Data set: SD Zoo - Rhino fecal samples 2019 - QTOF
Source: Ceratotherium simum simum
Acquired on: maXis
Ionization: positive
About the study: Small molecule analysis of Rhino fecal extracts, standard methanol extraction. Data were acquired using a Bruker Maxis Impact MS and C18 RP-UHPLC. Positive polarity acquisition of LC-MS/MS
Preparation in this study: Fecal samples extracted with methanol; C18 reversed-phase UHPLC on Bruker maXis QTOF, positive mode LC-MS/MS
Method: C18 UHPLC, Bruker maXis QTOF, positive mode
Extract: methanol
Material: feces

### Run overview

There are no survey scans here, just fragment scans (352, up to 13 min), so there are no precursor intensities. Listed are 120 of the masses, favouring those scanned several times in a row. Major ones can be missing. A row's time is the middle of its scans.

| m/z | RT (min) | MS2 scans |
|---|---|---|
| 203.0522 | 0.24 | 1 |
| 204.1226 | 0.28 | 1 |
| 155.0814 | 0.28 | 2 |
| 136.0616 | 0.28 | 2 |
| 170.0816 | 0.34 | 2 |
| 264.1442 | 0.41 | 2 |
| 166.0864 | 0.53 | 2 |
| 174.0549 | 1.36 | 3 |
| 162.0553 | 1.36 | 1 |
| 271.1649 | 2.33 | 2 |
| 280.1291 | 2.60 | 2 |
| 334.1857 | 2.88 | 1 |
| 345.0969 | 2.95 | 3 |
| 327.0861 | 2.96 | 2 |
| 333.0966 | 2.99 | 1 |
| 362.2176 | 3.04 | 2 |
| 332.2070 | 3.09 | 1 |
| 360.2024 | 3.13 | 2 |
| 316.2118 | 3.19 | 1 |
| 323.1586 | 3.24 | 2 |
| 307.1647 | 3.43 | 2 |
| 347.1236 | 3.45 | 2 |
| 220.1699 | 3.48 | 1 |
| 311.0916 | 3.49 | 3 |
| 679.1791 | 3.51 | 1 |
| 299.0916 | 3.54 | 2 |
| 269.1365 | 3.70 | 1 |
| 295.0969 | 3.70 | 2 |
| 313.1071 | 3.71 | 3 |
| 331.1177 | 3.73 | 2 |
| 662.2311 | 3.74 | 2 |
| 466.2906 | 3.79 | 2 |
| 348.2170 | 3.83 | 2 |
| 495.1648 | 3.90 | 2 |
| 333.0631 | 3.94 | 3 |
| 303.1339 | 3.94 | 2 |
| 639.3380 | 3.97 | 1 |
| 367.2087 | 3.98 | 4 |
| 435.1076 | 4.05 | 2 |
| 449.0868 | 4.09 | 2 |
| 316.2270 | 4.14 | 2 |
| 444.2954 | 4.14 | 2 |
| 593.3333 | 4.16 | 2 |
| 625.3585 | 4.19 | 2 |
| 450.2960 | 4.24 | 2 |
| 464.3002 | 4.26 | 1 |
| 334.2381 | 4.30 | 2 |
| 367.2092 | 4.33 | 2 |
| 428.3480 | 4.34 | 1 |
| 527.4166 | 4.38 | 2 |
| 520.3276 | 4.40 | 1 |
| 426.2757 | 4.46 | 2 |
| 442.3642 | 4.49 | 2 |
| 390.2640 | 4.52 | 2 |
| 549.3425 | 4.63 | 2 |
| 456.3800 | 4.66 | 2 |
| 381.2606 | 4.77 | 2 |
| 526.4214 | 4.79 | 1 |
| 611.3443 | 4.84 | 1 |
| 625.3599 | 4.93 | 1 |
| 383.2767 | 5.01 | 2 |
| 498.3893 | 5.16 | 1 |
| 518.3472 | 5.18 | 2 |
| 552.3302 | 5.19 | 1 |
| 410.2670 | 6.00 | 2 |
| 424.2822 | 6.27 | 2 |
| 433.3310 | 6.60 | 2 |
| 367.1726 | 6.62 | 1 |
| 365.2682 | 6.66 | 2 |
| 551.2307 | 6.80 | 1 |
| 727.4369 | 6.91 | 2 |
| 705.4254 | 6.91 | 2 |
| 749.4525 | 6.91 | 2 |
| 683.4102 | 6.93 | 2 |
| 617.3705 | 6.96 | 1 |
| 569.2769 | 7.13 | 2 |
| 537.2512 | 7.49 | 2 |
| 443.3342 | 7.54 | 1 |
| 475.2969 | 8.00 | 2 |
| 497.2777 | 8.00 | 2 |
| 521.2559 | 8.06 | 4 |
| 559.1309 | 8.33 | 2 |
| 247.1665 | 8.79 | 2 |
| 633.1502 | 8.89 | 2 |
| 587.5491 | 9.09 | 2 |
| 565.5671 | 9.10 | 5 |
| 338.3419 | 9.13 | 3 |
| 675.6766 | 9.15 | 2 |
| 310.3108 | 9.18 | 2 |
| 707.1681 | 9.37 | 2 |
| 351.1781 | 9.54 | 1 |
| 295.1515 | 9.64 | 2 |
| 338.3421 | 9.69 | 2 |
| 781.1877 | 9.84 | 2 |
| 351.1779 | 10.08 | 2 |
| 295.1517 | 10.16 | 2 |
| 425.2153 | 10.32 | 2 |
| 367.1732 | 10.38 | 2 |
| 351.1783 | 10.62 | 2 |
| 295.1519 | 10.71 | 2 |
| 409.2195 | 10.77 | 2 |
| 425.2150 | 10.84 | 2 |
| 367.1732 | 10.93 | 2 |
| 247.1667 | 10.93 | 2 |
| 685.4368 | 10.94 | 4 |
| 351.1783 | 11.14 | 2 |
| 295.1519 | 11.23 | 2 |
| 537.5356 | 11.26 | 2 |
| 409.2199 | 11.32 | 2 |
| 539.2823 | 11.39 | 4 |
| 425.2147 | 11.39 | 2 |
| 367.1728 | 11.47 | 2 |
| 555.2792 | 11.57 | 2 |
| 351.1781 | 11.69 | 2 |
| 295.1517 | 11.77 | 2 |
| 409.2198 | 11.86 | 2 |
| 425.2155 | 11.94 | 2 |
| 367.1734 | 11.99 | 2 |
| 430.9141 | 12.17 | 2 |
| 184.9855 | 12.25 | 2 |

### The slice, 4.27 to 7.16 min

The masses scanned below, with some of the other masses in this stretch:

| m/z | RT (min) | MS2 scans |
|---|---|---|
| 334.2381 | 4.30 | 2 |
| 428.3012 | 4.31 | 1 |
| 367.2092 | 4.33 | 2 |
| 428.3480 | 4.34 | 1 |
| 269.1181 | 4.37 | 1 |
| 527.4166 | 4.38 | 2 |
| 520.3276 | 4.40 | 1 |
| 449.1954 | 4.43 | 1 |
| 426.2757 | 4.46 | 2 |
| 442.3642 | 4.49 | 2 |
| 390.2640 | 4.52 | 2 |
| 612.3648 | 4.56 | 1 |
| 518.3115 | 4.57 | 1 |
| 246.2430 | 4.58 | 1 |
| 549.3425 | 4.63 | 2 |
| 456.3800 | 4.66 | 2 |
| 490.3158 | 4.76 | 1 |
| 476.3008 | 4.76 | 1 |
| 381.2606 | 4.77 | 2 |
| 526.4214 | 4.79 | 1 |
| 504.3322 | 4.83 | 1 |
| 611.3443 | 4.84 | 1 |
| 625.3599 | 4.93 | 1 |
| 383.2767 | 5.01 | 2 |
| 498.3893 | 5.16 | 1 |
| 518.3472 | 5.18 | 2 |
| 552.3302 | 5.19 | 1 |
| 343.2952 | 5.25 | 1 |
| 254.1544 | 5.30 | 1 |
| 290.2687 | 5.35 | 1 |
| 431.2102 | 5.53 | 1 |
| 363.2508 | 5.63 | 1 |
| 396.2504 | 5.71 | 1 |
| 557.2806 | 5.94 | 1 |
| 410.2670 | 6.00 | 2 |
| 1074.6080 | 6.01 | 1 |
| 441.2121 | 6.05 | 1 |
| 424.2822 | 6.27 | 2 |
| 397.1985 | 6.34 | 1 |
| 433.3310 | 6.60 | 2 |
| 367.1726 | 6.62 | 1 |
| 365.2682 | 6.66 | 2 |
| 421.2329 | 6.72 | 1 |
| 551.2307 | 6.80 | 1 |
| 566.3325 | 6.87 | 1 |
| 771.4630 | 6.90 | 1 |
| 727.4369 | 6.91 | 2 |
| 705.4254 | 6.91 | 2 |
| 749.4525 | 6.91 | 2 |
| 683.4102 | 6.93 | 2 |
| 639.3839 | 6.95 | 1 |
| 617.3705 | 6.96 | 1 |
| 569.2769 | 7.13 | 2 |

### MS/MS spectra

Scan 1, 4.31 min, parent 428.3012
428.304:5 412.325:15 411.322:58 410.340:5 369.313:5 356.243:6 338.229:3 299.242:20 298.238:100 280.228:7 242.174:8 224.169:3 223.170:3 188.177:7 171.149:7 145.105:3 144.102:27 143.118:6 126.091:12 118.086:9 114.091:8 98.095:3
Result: Best ion formula, uncertain: C23H42NO6+.
Assigned peaks:
- 114.091: C6H12NO+
- 118.086: C5H12NO2+
- 126.091: C7H12NO+
- 144.102: C7H14NO2+
- 242.174: C13H24NO3+ (C10H18O3 lost)
- 280.228: C17H30NO2+ (C6H12O4 lost)
- 298.238: C17H32NO3+ (C6H10O3 lost)
- 356.243: C19H34NO5+ (C4H8O lost)
- 428.304: precursor

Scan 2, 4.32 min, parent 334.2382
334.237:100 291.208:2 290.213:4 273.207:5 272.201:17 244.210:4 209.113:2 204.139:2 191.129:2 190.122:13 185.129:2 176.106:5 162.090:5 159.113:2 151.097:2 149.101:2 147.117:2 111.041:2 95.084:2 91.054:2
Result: Likely formula C20H31NO3 ([M+H]+, ion C20H32NO3+). A better scan would help confirm this.
Assigned peaks:
- 91.054: C7H7+
- 147.117: C11H15+ (C9H17NO3 lost)
- 190.122: C12H16NO+ (C8H16O2 lost)
- 204.139: C13H18NO+ (C7H14O2 lost)
- 272.201: C18H26NO+ (C2H6O2 lost)
- 290.213: C18H28NO2+ (C2H4O lost)
- 334.237: precursor

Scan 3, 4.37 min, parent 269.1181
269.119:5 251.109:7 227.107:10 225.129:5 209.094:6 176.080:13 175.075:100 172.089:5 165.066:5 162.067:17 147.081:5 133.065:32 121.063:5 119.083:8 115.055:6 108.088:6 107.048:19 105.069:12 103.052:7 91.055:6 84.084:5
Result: Best ion formula, uncertain: C17H17O3+. A better scan would help confirm this.
Ranked candidates for C17H18O4 [M+H-H2O]+:
- 19% Diphenolic acid, CC(CCC(=O)O)(c1ccc(O)cc1)c1ccc(O)cc1
- 81% other
Assigned peaks:
- 91.055: C7H7+ (C10H10O3 lost)
- 105.069: C8H9+ (C9H8O3 lost)
- 107.048: C7H7O+ (C10H10O2 lost)
- 115.055: C9H7+ (C8H10O3 lost)
- 133.065: C9H9O+ (C8H8O2 lost)
- 147.081: C10H11O+ (C7H6O2 lost)
- 162.067: C10H10O2+•
- 175.075: C11H11O2+ (C6H6O lost)
- 227.107: C15H15O2+ (C2H2O lost)
- 269.119: precursor

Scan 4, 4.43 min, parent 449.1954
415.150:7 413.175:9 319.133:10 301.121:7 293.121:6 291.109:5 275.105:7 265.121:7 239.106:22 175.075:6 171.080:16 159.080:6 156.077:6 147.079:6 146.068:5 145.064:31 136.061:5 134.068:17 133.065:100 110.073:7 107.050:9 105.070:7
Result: Likely formula C27H28O6 ([M+H]+, ion C27H29O6+).
Assigned peaks:
- 105.070: C8H9+
- 133.065: C9H9O+
- 159.080: C11H11O+
- 171.080: C12H11O+
- 175.075: C11H11O2+
- 239.106: C16H15O2+
- 265.121: C18H17O2+ (C9H12O4 lost)
- 301.121: C21H17O2+ (C6H12O4 lost)
- 319.133: C21H19O3+ (C6H10O3 lost)
- 413.175: C27H25O4+ (2 H2O lost)

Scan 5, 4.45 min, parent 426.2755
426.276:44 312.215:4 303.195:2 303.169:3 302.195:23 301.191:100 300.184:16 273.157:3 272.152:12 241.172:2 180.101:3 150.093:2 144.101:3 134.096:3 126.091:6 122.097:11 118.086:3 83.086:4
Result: Best ion formula, uncertain: C25H36N3O3+.
Assigned peaks:
- 122.097: C8H12N+
- 126.091: C7H12NO+
- 272.152: C16H20N2O2+•
- 300.184: C18H24N2O2+•
- 301.191: C18H25N2O2+ (C7H11NO lost)
- 426.276: precursor

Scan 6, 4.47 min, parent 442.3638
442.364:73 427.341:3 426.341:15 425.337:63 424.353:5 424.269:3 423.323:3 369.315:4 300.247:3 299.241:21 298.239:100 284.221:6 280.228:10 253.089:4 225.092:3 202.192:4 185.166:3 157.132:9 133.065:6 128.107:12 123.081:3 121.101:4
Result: Likely formula C24H47N3O4 ([M+H]+, ion C24H48N3O4+).

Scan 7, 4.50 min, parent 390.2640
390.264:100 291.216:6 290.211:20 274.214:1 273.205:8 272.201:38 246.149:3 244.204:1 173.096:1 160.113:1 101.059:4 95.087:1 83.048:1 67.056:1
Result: Likely formula C23H35NO4 ([M+H]+, ion C23H36NO4+).
Assigned peaks:
- 101.059: C5H9O2+
- 246.149: C15H20NO2+ (C8H16O2 lost)
- 272.201: C18H26NO+ (C5H10O3 lost)
- 290.211: C18H28NO2+ (C5H8O2 lost)
- 390.264: precursor

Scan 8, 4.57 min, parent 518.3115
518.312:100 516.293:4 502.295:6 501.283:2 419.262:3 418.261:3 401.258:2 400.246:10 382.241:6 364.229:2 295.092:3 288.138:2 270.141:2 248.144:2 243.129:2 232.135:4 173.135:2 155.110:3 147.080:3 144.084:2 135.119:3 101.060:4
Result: Neutral losses: NH3 to 501.283. Fragments with one fitting formula: 101.060 C5H9O2+. Formula: undetermined. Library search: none.

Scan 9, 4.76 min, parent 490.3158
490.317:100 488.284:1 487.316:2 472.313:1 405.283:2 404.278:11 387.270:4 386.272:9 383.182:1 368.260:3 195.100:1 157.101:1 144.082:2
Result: Best ion formula, uncertain: C28H44NO6+. A better scan would help confirm this.

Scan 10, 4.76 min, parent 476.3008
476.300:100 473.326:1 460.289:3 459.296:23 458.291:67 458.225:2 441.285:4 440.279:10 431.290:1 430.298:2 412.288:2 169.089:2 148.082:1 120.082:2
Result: Likely formula C27H41NO6 ([M+H]+, ion C27H42NO6+).
Assigned peaks:
- 440.279: C27H38NO4+ (2 H2O lost)
- 458.291: C27H40NO5+ (H2O lost)
- 476.300: precursor

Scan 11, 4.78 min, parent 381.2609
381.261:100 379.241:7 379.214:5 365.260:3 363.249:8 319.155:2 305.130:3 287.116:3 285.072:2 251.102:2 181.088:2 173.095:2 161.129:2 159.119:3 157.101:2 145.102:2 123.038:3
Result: Best ion formula, uncertain: C20H38NaO5+. A better scan would help confirm this.

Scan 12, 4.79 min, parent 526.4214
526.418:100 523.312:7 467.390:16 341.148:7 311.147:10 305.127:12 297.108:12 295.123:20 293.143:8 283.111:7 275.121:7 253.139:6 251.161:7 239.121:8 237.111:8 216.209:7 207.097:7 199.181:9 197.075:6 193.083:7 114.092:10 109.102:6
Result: Best ion formula, uncertain: C29H56N3O5+. A better scan would help confirm this.

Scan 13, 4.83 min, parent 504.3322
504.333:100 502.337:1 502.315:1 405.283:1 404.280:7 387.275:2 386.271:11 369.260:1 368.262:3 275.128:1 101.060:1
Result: Likely formula C29H45NO6 ([M+H]+, ion C29H46NO6+).
Assigned peaks:
- 101.060: C5H9O2+
- 275.128: C16H19O4+
- 386.271: C24H36NO3+ (C5H10O3 lost)
- 404.280: C24H38NO4+ (C5H8O2 lost)
- 504.333: precursor

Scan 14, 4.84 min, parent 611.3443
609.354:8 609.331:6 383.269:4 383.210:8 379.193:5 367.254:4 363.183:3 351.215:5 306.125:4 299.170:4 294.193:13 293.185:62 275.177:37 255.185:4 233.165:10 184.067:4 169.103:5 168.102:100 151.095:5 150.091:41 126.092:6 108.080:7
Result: Likely formula C33H46N4O7 ([M+H]+, ion C33H47N4O7+). Likely class: Tetrapyrroles and derivatives. A better scan would help confirm this.
Assigned peaks:
- 108.080: C7H10N+
- 126.092: C7H12NO+
- 150.091: C9H12NO+
- 168.102: C9H14NO2+
- 233.165: C14H21N2O+
- 275.177: C16H23N2O2+
- 293.185: C16H25N2O3+
- 294.193: C16H26N2O3+•
- 351.215: C20H31O5+
- 367.254: C15H35N4O6+
- 383.269: C24H35N2O2+

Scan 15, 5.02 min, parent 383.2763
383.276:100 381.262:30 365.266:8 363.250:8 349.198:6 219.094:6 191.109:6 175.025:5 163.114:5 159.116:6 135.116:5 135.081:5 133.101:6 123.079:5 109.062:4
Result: Best ion formula, uncertain: C20H40NaO5+. A better scan would help confirm this.

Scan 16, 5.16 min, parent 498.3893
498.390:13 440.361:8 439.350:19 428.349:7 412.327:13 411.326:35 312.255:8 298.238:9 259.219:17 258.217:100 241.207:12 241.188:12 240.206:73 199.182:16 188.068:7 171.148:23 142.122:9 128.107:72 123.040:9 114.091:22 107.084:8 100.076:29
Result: Best ion formula, uncertain: C27H52N3O5+.
Assigned peaks:
- 100.076: C5H10NO+
- 114.091: C6H12NO+
- 123.040: C2H7N2O4+
- 128.107: C7H14NO+
- 142.122: C8H16NO+
- 240.206: C13H26N3O+
- 258.217: C13H28N3O2+
- 298.238: C17H32NO3+
- 411.326: C26H41N3O+•
- 428.349: C23H46N3O4+ (C4H6O lost)
- 498.390: precursor

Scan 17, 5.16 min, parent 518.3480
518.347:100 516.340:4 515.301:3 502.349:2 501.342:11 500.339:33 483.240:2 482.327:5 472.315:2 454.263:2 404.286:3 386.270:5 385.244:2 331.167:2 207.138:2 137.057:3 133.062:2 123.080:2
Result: Best ion formula, uncertain: C30H48NO6+. A better scan would help confirm this.
Assigned peaks:
- 123.080: C8H11O+
- 207.138: C13H19O2+
- 386.270: C24H36NO3+ (C6H12O3 lost)
- 482.327: C30H44NO4+ (2 H2O lost)
- 500.339: C30H46NO5+ (H2O lost)

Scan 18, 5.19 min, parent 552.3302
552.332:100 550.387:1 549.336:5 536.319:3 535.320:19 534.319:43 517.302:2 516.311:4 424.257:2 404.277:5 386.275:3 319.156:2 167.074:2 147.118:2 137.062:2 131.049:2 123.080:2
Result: Best ion formula, uncertain: C33H46NO6+. A better scan would help confirm this.
Assigned peaks:
- 123.080: C8H11O+
- 131.049: C9H7O+
- 404.277: C24H38NO4+ (C9H8O2 lost)
- 516.311: C33H42NO4+ (2 H2O lost)
- 534.319: C33H44NO5+ (H2O lost)
- 552.332: precursor

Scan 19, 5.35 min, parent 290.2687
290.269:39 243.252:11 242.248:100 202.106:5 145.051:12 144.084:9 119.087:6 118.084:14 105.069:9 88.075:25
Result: Best ion formula, uncertain: C16H36NO3+.
Ranked candidates for C16H36NO3 [M]+:
- 43% dodecyl-hydroxy-bis(2-hydroxyethyl)azanium, CCCCCCCCCCCC[N+](O)(CCO)CCO
- 57% other
Assigned peaks:
- 88.075: C4H10NO+
- 105.069: C8H9+
- 242.248: C15H32NO+ (CH4O2 lost)
- 290.269: precursor

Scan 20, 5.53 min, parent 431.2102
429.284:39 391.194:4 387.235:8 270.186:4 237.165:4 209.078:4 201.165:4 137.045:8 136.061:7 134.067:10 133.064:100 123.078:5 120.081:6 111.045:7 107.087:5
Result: Fragments with one fitting formula: 120.081 C8H10N+, 111.045 C6H7O2+. Formula: undetermined. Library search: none.

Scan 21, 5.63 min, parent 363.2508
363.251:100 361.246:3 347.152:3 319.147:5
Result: Best ion formula, uncertain: C20H36NaO4+.

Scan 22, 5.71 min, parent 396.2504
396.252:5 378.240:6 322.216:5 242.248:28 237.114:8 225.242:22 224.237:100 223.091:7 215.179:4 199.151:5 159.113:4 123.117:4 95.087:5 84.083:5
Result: Likely formula C18H38NO6P ([M+H]+, ion C18H39NO6P+).
Assigned peaks:
- 123.117: C9H15+
- 215.179: C16H23+
- 224.237: C15H30N+ (C3H9O6P lost)
- 242.248: C15H32NO+ (C3H7O5P lost)
- 378.240: C18H37NO5P+ (H2O lost)
- 396.252: precursor

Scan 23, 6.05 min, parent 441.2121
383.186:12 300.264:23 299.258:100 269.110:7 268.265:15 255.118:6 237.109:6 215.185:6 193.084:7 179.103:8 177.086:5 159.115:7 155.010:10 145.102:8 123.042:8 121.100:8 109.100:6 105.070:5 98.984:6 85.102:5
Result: Fragments with one fitting formula: 109.100 C8H13+, 105.070 C8H9+. Formula: undetermined. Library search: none.

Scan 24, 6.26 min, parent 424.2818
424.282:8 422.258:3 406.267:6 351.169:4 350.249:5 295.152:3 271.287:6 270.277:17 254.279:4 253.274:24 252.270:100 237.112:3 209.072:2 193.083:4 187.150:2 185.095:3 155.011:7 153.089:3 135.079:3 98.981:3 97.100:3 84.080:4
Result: Best ion formula, uncertain: C20H43NO6P+. A better scan would help confirm this.
Assigned peaks:
- 155.011: C3H8O5P+
- 252.270: C17H34N+ (C3H9O6P lost)
- 424.282: precursor

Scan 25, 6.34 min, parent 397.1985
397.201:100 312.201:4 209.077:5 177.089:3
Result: Best ion formula, uncertain: C22H30NaO5+.
Assigned peaks:
- 177.089: C9H14NaO2+
- 209.077: C9H14NaO4+ (C13H16O lost)
- 397.201: precursor

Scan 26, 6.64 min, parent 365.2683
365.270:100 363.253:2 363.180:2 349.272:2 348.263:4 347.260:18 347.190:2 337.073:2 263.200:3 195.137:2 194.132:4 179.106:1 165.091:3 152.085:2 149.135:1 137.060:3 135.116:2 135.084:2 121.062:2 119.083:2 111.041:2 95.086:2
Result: Likely formula C22H36O4 ([M+H]+, ion C22H37O4+).
Assigned peaks:
- 95.086: C7H11+
- 135.116: C10H15+
- 137.060: C8H9O2+
- 165.091: C10H13O2+
- 179.106: C11H15O2+ (C11H22O2 lost)
- 263.200: C17H27O2+ (C5H10O2 lost)
- 347.260: C22H35O3+ (H2O lost)
- 365.270: precursor

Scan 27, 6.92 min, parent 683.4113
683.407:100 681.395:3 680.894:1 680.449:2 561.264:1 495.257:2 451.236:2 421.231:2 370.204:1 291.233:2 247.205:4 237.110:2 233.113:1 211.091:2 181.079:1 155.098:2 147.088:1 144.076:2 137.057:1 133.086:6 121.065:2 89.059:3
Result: Fragments with one fitting formula: 144.076 C5H10N3O2+, 121.065 C8H9O+, 89.059 C4H9O2+. Commonly read as 89.059 (polyethylene glycol unit), though other structures fit. Formula: undetermined. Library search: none.

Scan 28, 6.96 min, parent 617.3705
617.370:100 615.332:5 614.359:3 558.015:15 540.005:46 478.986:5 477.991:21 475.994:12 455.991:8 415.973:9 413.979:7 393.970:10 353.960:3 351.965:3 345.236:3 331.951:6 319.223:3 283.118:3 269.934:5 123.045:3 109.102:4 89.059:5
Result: Fragments with one fitting formula: 123.045 C7H7O2+, 109.102 C8H13+, 89.059 C4H9O2+. Formula: undetermined. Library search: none.

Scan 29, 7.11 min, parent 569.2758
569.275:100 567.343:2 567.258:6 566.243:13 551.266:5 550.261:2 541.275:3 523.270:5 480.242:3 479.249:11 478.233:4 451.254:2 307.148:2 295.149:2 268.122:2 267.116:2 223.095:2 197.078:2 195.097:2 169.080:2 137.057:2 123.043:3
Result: Best ion formula, uncertain: C33H37N4O5+.

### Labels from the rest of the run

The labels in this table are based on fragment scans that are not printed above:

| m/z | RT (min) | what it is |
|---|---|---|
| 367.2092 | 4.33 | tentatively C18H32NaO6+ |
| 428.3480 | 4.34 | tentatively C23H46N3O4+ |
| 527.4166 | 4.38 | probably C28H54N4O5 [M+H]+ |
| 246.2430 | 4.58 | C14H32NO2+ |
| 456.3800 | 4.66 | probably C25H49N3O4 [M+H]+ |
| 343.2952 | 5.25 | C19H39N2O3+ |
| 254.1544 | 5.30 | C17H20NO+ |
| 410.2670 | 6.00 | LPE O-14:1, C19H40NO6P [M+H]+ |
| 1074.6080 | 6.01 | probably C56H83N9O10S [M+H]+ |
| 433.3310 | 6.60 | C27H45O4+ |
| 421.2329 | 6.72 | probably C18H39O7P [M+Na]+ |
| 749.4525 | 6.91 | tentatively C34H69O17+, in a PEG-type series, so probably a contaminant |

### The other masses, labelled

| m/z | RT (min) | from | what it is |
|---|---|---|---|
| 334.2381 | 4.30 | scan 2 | probably C20H31NO3 [M+H]+ |
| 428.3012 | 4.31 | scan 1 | tentatively C23H42NO6+ |
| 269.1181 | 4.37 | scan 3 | tentatively C17H17O3+ |
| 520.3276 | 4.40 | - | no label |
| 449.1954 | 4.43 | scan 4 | probably C27H28O6 [M+H]+ |
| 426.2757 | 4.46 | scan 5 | tentatively C25H36N3O3+ |
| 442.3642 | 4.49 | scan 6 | probably C24H47N3O4 [M+H]+ |
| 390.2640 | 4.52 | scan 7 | probably C23H35NO4 [M+H]+ |
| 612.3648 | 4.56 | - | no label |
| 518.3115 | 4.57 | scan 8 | no label |
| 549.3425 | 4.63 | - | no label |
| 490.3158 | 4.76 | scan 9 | tentatively C28H44NO6+ |
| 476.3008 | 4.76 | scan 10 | probably C27H41NO6 [M+H]+ |
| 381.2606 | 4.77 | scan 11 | tentatively C20H38NaO5+ |
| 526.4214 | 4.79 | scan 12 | tentatively C29H56N3O5+ |
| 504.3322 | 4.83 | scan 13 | probably C29H45NO6 [M+H]+ |
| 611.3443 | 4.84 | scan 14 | probably C33H46N4O7 [M+H]+ |
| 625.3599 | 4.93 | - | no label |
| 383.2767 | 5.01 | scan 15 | tentatively C20H40NaO5+ |
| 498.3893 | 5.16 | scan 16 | tentatively C27H52N3O5+ |
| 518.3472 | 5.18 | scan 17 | tentatively C30H48NO6+ |
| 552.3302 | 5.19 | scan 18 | tentatively C33H46NO6+ |
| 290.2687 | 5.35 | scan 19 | tentatively C16H36NO3+ |
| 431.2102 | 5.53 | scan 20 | no label |
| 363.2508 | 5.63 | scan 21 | tentatively C20H36NaO4+ |
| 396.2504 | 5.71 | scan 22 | probably C18H38NO6P [M+H]+ |
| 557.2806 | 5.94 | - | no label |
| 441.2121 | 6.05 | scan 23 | no label |
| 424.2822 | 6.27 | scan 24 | tentatively C20H43NO6P+ |
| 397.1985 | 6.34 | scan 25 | tentatively C22H30NaO5+ |
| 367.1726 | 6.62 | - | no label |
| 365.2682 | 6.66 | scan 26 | probably C22H36O4 [M+H]+ |
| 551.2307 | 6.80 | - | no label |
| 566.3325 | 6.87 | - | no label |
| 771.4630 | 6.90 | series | probably a PEG-type polymer or detergent, in a series with steps of C2H4O |
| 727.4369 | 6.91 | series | probably a PEG-type polymer or detergent, in a series with steps of C2H4O |
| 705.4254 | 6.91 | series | probably a PEG-type polymer or detergent, in a series with steps of C2H4O |
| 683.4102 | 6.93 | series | probably a PEG-type polymer or detergent, in a series with steps of C2H4O |
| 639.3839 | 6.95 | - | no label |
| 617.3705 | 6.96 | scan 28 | no label |
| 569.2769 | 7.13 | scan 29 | tentatively C33H37N4O5+ |